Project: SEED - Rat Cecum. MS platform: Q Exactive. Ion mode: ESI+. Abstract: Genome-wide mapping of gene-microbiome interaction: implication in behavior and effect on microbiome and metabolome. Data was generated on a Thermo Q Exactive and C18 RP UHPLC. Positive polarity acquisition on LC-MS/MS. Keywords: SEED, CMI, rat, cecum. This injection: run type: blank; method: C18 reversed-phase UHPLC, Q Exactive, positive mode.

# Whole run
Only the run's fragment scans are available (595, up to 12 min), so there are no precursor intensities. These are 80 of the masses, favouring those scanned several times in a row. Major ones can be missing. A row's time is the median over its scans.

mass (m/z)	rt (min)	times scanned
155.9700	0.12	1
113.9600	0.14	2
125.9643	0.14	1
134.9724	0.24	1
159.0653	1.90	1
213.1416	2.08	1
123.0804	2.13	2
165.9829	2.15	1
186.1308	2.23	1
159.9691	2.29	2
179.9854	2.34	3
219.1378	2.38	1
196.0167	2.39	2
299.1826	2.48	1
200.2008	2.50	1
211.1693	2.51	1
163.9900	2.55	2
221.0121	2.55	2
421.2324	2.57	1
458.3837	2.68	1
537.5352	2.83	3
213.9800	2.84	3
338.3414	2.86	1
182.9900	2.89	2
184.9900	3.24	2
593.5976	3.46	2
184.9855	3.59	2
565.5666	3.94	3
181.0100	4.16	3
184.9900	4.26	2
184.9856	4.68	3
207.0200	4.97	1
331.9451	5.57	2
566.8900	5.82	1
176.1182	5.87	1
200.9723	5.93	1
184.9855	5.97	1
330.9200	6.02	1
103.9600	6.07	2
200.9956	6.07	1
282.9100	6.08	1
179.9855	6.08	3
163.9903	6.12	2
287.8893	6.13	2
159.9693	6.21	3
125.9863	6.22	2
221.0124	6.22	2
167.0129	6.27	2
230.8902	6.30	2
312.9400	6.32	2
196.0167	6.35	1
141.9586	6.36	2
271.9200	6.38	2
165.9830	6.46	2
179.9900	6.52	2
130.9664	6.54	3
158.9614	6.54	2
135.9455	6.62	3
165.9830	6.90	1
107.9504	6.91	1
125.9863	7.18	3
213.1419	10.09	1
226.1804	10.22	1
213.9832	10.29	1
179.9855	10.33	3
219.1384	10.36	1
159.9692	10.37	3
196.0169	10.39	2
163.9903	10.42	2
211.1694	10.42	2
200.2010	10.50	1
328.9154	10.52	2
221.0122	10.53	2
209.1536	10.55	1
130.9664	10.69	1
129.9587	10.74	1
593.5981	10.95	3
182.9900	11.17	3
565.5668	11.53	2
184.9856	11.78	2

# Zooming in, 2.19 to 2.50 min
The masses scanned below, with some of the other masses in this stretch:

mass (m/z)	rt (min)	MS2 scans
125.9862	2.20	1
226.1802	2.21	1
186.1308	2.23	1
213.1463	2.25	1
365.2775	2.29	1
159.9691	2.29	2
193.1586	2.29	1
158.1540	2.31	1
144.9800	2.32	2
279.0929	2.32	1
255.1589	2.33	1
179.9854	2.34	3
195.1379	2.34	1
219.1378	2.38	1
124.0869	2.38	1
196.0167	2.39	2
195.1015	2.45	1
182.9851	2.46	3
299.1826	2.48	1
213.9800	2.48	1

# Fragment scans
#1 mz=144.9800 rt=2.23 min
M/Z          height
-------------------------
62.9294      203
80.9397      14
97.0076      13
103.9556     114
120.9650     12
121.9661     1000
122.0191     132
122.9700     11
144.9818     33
Reads as inorganic or metal-containing ion. Estimated probability 0.80.

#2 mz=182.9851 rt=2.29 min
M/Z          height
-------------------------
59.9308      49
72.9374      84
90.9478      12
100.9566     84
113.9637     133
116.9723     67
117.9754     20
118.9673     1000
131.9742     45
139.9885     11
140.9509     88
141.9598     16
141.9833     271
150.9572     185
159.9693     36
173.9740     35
Reads as inorganic or metal-containing ion. Estimated probability 0.80.

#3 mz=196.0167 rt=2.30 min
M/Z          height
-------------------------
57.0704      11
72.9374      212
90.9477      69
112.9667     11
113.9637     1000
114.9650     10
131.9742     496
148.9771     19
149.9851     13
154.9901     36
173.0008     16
Reads as inorganic or metal-containing ion. Estimated probability 0.80.

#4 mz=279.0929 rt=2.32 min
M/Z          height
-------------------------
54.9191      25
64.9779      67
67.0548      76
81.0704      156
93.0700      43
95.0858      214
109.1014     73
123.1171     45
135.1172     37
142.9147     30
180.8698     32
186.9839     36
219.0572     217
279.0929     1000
Ion formula C18H16OP+; adduct and structure open.

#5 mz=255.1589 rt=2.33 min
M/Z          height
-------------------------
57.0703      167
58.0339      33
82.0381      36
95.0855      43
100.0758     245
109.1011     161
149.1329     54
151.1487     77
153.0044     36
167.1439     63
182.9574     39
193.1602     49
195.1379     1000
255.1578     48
C14H23O4+; most likely C14H22O4 as [M+H]+. No structure assigned. Estimated probability 0.86.
Peak formulas, by exact mass: 57.0703 C4H9+; 95.0855 C7H11+; 109.1011 C8H13+; 149.1329 C11H17+; 151.1487 C11H19+; 167.1439 C11H19O+; 195.1379 C12H19O2+; 255.1578 C14H23O4+ precursor

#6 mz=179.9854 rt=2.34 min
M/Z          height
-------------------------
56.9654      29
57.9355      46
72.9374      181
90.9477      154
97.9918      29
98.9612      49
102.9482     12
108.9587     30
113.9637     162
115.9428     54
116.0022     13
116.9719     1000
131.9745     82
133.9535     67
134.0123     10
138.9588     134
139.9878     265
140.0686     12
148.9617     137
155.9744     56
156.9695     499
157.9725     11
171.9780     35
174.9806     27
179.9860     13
Probably not a sample metabolite as such: iron adduct ion, FeC5H6N3O+. Estimated probability 0.97.

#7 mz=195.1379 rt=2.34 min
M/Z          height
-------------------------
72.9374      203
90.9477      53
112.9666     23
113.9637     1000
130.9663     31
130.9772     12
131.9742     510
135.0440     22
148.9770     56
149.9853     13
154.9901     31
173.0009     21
C12H19O2+; most likely C12H18O2 as [M+H]+. No structure assigned. Much of the strong signal is not assigned to this ion.

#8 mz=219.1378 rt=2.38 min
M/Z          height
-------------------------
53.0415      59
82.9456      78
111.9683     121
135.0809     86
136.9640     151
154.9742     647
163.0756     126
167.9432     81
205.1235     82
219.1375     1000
Ion formula C14H19O2+; adduct and structure open. A better scan would help confirm this.

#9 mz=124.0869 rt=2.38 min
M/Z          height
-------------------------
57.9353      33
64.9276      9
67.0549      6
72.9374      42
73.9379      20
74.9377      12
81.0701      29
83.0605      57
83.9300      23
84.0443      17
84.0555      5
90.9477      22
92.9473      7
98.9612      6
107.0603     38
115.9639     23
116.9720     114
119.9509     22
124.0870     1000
Ion formula C6H10N3+; adduct and structure open.

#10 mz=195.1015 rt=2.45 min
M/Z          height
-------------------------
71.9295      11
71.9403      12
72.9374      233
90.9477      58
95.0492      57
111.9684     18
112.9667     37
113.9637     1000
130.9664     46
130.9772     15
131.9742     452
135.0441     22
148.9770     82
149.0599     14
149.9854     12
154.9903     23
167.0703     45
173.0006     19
Best ion formula, uncertain: C11H15O3+. Much of the strong signal is not assigned to this ion.

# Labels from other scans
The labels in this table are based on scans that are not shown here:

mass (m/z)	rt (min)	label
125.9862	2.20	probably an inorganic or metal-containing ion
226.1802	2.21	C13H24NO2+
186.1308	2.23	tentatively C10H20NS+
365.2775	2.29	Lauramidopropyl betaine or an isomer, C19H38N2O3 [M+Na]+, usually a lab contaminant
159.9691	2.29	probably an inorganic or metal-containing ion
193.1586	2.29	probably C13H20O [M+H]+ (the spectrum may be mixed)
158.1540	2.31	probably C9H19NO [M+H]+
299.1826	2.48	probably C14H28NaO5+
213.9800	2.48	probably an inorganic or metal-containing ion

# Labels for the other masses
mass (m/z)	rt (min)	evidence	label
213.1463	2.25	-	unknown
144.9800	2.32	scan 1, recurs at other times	probably an inorganic or metal-containing ion (perhaps background, or a peak's tail)
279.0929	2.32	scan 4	probably C18H16OP+
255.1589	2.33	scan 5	probably C14H22O4 [M+H]+
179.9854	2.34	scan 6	probably an iron adduct ion
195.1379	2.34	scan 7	probably C12H18O2 [M+H]+ (the spectrum may be mixed)
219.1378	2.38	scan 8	probably C14H19O2+
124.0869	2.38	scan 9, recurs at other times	probably C6H10N3+ (perhaps background, or a peak's tail)
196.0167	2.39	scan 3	probably an inorganic or metal-containing ion
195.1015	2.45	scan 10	tentatively C11H15O3+ (the spectrum may be mixed)
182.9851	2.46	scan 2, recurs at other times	probably an inorganic or metal-containing ion (perhaps background, or a peak's tail)